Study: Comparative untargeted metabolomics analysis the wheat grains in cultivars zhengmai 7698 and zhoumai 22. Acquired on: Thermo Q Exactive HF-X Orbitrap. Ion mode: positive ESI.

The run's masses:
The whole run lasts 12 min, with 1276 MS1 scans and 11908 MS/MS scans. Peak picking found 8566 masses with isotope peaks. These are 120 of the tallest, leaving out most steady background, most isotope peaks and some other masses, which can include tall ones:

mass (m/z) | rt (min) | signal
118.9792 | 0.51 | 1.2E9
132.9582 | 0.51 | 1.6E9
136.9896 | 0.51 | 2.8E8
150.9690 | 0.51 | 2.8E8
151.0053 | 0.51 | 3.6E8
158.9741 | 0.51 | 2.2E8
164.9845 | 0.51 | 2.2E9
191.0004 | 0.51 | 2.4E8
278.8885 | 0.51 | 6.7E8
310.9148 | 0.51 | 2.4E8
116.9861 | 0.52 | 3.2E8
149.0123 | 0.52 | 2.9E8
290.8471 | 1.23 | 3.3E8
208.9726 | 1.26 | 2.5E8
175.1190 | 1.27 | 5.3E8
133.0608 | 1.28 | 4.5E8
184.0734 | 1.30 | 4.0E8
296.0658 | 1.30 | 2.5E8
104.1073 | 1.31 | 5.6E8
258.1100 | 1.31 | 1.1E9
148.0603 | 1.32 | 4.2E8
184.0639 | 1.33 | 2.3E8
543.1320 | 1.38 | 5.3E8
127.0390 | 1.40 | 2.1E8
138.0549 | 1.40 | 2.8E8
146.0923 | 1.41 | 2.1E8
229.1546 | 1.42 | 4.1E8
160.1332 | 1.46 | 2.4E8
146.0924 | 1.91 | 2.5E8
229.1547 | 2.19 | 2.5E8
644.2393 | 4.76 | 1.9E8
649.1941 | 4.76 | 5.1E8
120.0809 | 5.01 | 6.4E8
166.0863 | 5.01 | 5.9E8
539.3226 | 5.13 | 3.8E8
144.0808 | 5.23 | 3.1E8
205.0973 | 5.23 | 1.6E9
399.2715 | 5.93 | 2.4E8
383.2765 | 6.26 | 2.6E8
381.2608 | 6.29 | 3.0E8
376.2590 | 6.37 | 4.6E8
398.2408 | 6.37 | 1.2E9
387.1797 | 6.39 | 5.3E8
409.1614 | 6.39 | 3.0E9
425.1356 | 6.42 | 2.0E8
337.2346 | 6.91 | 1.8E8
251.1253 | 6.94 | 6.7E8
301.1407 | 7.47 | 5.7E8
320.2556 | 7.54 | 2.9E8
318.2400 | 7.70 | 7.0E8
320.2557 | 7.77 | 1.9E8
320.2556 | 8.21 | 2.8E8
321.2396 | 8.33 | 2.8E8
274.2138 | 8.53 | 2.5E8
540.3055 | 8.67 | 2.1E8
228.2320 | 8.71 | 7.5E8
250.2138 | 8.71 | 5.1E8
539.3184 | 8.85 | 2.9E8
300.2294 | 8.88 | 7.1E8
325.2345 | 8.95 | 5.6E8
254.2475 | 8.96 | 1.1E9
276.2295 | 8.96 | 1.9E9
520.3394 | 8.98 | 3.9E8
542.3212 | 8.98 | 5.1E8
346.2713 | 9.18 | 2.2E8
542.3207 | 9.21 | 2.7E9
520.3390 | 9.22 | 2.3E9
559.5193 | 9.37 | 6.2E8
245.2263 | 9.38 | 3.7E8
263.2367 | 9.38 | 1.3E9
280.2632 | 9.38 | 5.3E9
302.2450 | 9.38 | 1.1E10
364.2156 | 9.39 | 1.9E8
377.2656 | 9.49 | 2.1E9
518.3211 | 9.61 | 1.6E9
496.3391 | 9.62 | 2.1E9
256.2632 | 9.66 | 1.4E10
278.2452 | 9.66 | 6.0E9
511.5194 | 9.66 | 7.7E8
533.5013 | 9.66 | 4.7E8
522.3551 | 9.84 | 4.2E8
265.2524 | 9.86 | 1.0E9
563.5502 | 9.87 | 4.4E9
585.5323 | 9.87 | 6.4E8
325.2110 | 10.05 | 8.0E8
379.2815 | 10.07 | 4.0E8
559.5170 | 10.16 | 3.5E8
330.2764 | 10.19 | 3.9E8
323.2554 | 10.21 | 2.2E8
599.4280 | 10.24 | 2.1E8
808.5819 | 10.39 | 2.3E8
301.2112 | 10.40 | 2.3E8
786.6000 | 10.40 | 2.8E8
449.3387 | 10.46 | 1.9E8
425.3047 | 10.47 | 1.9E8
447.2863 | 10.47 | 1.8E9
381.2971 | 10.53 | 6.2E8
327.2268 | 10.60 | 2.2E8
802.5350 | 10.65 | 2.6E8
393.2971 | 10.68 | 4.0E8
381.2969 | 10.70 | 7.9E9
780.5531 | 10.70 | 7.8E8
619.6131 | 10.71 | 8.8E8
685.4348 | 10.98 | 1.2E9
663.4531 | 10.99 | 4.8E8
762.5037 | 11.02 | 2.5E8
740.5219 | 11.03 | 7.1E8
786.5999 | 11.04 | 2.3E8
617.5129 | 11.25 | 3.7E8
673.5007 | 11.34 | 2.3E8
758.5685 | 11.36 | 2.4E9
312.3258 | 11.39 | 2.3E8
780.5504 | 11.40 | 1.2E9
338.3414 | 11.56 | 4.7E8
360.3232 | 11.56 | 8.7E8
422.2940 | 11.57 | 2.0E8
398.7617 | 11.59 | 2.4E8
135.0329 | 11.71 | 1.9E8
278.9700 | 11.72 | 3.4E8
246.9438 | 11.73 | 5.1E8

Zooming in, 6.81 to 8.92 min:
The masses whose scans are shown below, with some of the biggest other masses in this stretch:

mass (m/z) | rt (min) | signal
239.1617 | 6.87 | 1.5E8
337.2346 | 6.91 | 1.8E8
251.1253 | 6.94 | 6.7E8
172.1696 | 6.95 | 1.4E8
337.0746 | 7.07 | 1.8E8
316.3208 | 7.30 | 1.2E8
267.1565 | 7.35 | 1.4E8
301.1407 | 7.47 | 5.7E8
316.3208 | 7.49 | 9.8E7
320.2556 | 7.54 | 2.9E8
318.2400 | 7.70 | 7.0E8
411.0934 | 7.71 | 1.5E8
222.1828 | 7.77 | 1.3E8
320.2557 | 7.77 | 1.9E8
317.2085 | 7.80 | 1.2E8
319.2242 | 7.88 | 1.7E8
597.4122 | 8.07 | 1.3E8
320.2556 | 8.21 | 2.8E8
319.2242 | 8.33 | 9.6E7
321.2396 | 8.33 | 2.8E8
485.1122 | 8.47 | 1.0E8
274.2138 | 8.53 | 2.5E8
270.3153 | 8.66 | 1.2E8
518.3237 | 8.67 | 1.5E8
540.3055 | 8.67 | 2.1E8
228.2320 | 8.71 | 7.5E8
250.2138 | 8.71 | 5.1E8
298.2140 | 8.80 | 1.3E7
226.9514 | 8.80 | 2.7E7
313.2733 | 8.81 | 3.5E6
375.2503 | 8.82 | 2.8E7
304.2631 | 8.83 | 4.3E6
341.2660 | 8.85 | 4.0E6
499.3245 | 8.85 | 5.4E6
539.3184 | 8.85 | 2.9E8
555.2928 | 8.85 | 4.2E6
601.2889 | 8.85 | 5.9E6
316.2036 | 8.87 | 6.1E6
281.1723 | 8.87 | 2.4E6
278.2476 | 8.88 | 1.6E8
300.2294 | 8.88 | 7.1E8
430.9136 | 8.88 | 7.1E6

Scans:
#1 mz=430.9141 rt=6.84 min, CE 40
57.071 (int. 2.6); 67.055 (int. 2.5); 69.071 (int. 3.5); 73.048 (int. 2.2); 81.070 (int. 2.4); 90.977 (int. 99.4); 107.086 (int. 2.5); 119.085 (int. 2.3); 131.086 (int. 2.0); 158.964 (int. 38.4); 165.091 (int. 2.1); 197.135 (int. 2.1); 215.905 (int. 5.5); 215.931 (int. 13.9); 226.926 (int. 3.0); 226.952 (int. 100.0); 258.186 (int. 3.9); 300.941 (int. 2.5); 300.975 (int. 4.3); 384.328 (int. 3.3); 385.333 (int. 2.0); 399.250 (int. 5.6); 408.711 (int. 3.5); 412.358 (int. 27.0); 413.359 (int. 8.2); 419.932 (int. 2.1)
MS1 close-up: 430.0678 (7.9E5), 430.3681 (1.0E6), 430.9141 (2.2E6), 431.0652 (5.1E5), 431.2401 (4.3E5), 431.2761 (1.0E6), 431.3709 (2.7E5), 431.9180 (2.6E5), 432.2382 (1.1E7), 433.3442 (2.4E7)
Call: Reads as salt cluster ion. (p = 0.80) The spectrum may be mixed.

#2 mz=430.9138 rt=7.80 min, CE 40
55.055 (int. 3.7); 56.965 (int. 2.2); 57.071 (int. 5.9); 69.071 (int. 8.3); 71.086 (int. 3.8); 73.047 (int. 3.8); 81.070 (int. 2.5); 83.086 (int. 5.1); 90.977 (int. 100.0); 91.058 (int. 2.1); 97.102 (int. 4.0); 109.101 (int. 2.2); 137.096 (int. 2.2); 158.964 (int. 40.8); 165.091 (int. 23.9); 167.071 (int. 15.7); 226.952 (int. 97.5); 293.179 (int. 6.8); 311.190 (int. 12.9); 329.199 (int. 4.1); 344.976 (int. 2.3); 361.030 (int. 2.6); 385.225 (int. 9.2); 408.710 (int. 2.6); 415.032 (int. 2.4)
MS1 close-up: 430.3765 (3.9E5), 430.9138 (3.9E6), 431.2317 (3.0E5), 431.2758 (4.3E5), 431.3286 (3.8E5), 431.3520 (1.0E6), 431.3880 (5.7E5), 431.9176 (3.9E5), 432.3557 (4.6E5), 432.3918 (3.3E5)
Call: Reads as salt cluster ion. (p = 0.80)

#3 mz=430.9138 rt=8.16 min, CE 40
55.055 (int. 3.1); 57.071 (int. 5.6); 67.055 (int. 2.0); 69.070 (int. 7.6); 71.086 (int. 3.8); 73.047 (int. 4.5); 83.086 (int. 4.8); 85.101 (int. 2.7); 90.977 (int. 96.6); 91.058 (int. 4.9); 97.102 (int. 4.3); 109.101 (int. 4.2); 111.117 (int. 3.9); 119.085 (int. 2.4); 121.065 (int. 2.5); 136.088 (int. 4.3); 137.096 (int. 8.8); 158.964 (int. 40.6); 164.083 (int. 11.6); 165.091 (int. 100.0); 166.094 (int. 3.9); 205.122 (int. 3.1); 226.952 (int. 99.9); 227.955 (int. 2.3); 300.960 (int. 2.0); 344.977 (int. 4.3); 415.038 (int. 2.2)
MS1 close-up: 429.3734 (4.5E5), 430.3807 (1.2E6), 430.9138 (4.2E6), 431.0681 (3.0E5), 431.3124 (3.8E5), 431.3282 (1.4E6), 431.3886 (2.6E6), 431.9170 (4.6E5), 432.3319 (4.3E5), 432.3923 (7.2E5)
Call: Reads as salt cluster ion. (p = 0.85) The spectrum may be mixed.

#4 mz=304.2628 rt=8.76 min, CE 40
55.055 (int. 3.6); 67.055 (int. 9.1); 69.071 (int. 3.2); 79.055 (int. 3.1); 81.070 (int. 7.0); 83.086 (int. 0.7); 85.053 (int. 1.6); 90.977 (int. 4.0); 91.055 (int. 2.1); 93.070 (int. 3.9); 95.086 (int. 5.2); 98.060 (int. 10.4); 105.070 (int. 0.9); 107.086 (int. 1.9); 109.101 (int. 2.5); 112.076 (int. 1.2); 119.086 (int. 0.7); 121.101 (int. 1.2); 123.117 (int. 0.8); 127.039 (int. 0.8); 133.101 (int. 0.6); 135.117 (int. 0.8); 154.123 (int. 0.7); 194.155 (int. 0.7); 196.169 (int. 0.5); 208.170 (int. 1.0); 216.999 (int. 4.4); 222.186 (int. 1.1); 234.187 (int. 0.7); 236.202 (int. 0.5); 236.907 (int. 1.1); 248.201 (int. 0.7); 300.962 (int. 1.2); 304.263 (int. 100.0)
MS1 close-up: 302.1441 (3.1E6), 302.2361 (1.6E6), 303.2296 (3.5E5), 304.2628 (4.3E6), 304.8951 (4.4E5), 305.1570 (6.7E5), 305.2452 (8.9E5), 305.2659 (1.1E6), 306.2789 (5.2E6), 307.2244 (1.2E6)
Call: Ion formula probably C20H34NO+. (p = 0.59).
Structure candidates for C20H33NO [M+H]+, most likely first: CCC=CCC=CCC=CCCCCCCCC1=NCCO1 (in silico): 12%; none of these: 88%
Peak assignments: 304.263 = precursor; 248.201 = C16H26NO+ (loss of C4H8); 236.202 = C15H26NO+ (loss of C5H8); 234.187 = C15H24NO+ (loss of C5H10); 222.186 = C14H24NO+ (loss of C6H10); 208.170 = C13H22NO+ (loss of C7H12); 196.169 = C12H22NO+; 194.155 = C12H20NO+; 154.123 = C9H16NO+; 135.117 = C10H15+; 133.101 = C10H13+; 123.117 = C9H15+; 121.101 = C9H13+; 119.086 = C9H11+; 112.076 = C6H10NO+; 109.101 = C8H13+; 107.086 = C8H11+; 105.070 = C8H9+; 98.060 = C5H8NO+; 95.086 = C7H11+; 93.070 = C7H9+; 91.055 = C7H7+; 83.086 = C6H11+; 81.070 = C6H9+; 79.055 = C6H7+; 69.071 = C5H9+; 67.055 = C5H7+; 55.055 = C4H7+

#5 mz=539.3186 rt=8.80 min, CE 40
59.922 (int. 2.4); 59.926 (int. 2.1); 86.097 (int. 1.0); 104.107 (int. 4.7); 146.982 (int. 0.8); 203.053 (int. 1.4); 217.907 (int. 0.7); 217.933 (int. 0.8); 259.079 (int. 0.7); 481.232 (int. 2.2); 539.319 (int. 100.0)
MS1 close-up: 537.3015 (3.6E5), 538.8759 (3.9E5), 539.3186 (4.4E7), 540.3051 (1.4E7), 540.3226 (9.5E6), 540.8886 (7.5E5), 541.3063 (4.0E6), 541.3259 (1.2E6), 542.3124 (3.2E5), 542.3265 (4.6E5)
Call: By mass alone: 104.107 C5H14NO+, 86.097 C5H12N+. Formula: undetermined. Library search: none.

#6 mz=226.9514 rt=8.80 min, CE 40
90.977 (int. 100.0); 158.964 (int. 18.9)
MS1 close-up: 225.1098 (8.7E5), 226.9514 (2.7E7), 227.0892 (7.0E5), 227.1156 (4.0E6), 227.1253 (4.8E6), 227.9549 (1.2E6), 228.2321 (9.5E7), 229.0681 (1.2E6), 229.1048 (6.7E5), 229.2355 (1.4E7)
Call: Reads as salt cluster ion. (p = 0.97)

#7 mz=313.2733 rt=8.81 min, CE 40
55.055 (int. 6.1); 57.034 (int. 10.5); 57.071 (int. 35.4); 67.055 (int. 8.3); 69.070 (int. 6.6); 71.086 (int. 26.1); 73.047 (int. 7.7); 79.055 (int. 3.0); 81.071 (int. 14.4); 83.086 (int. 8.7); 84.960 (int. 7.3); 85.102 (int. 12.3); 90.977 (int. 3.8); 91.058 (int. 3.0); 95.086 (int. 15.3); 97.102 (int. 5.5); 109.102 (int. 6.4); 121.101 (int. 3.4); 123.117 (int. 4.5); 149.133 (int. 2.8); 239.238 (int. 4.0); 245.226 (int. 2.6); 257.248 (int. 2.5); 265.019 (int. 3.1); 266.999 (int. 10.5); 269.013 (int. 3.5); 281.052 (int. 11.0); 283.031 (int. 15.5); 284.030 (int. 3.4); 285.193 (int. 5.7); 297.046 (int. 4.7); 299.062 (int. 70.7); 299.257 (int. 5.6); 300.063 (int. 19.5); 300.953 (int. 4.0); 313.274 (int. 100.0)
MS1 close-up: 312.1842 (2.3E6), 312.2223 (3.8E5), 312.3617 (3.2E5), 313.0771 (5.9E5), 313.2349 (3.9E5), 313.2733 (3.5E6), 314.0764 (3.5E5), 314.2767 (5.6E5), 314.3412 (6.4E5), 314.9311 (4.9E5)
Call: By mass alone: 123.117 C9H15+, 109.102 C8H13+, 97.102 C7H13+, 95.086 C7H11+, 85.102 C6H13+, 83.086 C6H11+, 81.071 C6H9+, 71.086 C5H11+, 69.070 C5H9+, 67.055 C5H7+, 57.071 C4H9+, 57.034 C3H5O+, 55.055 C4H7+. Formula: undetermined. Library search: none.

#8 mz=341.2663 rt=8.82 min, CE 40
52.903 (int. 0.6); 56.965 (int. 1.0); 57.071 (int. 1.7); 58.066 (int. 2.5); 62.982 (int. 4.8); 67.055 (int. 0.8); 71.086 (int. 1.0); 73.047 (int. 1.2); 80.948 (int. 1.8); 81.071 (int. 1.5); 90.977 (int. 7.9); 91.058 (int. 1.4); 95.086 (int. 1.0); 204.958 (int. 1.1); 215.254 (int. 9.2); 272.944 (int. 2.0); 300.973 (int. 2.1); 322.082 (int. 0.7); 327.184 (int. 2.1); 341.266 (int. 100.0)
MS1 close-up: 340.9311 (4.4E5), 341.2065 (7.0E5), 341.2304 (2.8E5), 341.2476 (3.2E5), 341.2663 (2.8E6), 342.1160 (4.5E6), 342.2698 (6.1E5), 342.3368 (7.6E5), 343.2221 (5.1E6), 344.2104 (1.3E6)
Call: By mass alone: 95.086 C7H11+, 81.071 C6H9+, 71.086 C5H11+, 67.055 C5H7+, 58.066 C3H8N+, 57.071 C4H9+. Formula: undetermined. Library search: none.

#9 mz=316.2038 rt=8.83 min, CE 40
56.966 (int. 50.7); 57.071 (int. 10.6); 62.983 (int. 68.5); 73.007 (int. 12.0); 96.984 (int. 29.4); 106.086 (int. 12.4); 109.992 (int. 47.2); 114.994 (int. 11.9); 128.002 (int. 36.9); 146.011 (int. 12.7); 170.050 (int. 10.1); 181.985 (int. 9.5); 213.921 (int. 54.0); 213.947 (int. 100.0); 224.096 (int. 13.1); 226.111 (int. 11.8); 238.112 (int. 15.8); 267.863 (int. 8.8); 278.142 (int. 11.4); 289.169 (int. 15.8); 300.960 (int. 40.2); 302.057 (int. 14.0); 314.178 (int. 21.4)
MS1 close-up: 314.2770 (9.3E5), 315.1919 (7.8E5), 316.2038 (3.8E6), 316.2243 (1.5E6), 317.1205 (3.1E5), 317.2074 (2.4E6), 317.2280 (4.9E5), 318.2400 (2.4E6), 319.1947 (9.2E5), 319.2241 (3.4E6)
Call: By mass alone: 106.086 C4H12NO2+, 57.071 C4H9+. Formula: undetermined. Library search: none.

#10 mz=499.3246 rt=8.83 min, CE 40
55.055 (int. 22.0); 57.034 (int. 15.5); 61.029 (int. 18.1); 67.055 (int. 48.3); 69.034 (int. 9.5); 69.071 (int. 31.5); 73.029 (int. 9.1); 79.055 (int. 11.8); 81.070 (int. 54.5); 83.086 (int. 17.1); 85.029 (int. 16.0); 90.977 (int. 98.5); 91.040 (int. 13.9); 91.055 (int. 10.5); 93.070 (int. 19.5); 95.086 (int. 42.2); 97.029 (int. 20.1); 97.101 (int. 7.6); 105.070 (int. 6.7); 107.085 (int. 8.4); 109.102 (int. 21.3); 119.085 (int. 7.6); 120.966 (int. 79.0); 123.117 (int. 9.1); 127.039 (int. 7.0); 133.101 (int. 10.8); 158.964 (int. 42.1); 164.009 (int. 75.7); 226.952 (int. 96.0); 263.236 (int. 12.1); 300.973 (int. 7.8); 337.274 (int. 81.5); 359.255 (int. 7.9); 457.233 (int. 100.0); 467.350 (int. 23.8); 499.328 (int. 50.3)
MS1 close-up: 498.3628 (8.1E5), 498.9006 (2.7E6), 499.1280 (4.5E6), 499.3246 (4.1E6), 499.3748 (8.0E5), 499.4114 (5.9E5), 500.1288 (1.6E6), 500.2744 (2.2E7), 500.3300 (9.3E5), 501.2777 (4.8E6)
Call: Neutral losses: C6H10O5 to 337.274. By mass alone: 133.101 C10H13+, 123.117 C9H15+, 119.085 C9H11+, 109.102 C8H13+, 107.085 C8H11+, 105.070 C8H9+, 97.101 C7H13+, 97.029 C5H5O2+, 95.086 C7H11+, 93.070 C7H9+, 91.055 C7H7+, 91.040 C3H7O3+, 85.029 C4H5O2+, 83.086 C6H11+, 81.070 C6H9+, 79.055 C6H7+, 73.029 C3H5O2+, 69.071 C5H9+, 69.034 C4H5O+, 67.055 C5H7+, 61.029 C2H5O2+, 57.034 C3H5O+, 55.055 C4H7+. Formula: undetermined. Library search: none. The spectrum may be mixed.

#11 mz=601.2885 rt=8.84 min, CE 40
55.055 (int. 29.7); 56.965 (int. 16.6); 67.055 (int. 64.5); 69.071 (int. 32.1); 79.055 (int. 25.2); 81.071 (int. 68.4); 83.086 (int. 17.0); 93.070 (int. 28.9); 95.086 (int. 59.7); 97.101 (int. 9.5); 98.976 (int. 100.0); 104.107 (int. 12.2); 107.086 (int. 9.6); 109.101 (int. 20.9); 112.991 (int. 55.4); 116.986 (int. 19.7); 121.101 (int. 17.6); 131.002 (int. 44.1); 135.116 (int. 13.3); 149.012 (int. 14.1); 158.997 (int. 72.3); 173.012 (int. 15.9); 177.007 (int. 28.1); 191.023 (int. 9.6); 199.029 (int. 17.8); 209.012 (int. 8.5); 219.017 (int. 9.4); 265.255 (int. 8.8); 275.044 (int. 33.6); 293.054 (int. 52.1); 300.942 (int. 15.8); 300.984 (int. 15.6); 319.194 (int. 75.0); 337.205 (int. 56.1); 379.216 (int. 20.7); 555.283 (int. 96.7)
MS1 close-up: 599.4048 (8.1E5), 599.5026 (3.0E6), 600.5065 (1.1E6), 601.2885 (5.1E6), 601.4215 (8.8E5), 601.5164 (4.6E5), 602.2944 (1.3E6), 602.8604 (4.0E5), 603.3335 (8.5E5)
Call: Neutral losses: CH2O2 to 555.283. By mass alone: 121.101 C9H13+, 109.101 C8H13+, 107.086 C8H11+, 104.107 C5H14NO+, 97.101 C7H13+, 95.086 C7H11+, 93.070 C7H9+, 83.086 C6H11+, 81.071 C6H9+, 79.055 C6H7+, 69.071 C5H9+, 67.055 C5H7+, 55.055 C4H7+. Formula: undetermined. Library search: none.

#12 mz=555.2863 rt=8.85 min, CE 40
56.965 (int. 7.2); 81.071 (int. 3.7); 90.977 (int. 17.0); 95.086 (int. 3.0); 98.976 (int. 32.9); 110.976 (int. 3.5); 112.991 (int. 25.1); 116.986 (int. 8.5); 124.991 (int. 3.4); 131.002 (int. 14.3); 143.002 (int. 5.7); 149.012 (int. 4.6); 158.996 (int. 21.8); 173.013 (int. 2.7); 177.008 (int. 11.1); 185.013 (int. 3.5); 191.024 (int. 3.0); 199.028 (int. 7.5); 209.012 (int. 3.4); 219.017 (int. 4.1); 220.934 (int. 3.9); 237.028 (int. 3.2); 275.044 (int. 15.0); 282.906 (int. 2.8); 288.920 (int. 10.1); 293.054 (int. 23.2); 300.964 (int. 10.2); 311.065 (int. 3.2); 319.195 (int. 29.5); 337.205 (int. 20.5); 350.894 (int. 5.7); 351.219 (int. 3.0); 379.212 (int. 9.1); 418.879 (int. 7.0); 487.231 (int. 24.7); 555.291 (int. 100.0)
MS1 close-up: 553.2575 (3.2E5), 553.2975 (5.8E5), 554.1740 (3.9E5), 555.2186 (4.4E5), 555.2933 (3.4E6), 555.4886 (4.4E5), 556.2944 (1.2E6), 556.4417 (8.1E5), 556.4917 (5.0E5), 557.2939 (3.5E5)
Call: By mass alone: 95.086 C7H11+, 81.071 C6H9+. Formula: undetermined. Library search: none.

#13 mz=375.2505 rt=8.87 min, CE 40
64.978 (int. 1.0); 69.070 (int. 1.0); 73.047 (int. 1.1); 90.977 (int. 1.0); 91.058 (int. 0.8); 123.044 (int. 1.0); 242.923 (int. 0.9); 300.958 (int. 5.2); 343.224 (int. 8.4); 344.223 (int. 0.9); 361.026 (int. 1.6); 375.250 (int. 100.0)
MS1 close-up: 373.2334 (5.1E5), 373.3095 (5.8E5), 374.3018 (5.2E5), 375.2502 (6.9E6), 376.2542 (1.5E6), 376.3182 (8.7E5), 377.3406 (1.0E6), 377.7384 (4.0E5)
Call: Ion formula probably C21H36NaO4+. May be an in-source fragment.

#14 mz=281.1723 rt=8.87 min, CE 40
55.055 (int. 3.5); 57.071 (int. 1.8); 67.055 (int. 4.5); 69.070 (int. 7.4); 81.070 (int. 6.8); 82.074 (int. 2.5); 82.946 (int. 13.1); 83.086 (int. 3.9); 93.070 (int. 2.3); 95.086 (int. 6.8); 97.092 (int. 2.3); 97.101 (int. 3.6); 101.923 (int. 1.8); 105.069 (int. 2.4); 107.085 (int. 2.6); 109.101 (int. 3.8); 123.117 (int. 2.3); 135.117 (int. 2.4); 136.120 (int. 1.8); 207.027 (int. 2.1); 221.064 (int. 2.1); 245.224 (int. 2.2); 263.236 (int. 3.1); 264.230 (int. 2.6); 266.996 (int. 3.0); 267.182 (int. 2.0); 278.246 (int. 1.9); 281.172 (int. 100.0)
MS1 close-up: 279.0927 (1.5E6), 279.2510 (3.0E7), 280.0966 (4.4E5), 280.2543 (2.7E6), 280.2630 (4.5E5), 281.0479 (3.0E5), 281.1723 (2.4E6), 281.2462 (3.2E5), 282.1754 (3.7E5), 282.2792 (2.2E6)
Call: Ion C14H26NaO4+, likely [M+Na]+ of C14H26O4; structure open. (p = 0.72).
Peak assignments: 281.172 = precursor; 135.117 = C10H15+; 123.117 = C9H15+; 109.101 = C8H13+; 107.085 = C8H11+; 105.069 = C8H9+; 97.101 = C7H13+; 95.086 = C7H11+; 93.070 = C7H9+; 83.086 = C6H11+; 81.070 = C6H9+; 69.070 = C5H9+; 67.055 = C5H7+; 57.071 = C4H9+; 55.055 = C4H7+

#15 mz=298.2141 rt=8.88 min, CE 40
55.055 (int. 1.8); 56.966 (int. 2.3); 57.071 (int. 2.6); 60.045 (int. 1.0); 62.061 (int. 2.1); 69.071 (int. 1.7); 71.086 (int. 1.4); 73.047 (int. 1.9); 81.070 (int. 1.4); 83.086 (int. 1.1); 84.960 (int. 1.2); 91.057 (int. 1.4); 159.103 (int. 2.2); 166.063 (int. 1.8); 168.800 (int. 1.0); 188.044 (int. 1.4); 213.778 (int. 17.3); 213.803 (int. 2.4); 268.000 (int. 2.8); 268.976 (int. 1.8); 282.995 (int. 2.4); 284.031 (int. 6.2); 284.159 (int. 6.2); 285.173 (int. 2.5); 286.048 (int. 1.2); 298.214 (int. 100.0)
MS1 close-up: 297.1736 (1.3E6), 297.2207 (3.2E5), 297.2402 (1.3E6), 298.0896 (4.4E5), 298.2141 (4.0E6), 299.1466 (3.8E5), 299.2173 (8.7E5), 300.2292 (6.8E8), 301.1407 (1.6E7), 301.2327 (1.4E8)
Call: The ion is C18H29NNaO+. This ion alone may not settle the call.

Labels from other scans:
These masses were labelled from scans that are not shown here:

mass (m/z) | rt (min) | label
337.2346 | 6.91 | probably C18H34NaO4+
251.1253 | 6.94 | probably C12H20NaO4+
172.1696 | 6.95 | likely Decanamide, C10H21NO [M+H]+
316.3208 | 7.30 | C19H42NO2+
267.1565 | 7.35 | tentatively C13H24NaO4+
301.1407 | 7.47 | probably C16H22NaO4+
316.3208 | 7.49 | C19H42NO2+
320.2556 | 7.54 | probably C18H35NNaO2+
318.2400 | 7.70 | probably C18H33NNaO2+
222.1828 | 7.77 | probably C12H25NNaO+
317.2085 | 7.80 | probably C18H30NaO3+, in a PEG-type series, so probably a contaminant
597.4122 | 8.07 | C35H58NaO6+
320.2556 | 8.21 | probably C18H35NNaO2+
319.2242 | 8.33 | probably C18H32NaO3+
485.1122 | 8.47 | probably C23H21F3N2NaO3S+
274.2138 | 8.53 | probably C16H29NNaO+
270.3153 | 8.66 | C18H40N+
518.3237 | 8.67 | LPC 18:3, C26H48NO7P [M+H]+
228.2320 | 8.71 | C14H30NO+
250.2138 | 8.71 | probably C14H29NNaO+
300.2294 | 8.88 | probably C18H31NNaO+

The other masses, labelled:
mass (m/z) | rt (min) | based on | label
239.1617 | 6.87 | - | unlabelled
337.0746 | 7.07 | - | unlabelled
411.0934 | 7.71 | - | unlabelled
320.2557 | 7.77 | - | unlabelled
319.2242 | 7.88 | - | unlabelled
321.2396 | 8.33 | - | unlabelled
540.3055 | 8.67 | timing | probably [M+Na]+ of the molecule that gives 518.3237 (LPC 18:3)
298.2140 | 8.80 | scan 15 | probably C18H29NNaO+
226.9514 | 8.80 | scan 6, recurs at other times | probably a salt cluster ion (perhaps background, or a peak's tail)
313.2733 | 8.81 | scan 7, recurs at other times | unlabelled (perhaps background, or a peak's tail)
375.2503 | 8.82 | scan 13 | tentatively C21H36NaO4+
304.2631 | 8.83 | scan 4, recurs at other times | tentatively C20H34NO+ (perhaps background, or a peak's tail)
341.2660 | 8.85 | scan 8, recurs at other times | unlabelled (perhaps background, or a peak's tail)
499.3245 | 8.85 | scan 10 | unlabelled
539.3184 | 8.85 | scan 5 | unlabelled
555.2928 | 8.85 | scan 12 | unlabelled
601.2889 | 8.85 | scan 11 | unlabelled
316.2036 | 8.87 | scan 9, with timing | probably [M+K]+ of the molecule that gives 300.2294 (C18H31NO)
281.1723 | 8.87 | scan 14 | probably C14H26O4 [M+Na]+
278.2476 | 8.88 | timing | probably [M+H]+ of the molecule that gives 300.2294 (C18H31NO)
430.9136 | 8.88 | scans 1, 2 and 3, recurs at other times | probably a salt cluster ion (perhaps background, or a peak's tail)

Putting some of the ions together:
- At 8.67 min, 2 masses probably come from one molecule, LPC 18:3 (C26H48NO7P): 518.3237 [M+H]+ and 540.3055 [M+Na]+.
- At 8.88 min, 3 masses probably come from one molecule, C18H31NO: 300.2294 [M+Na]+, 278.2476 [M+H]+ and 316.2036 [M+K]+.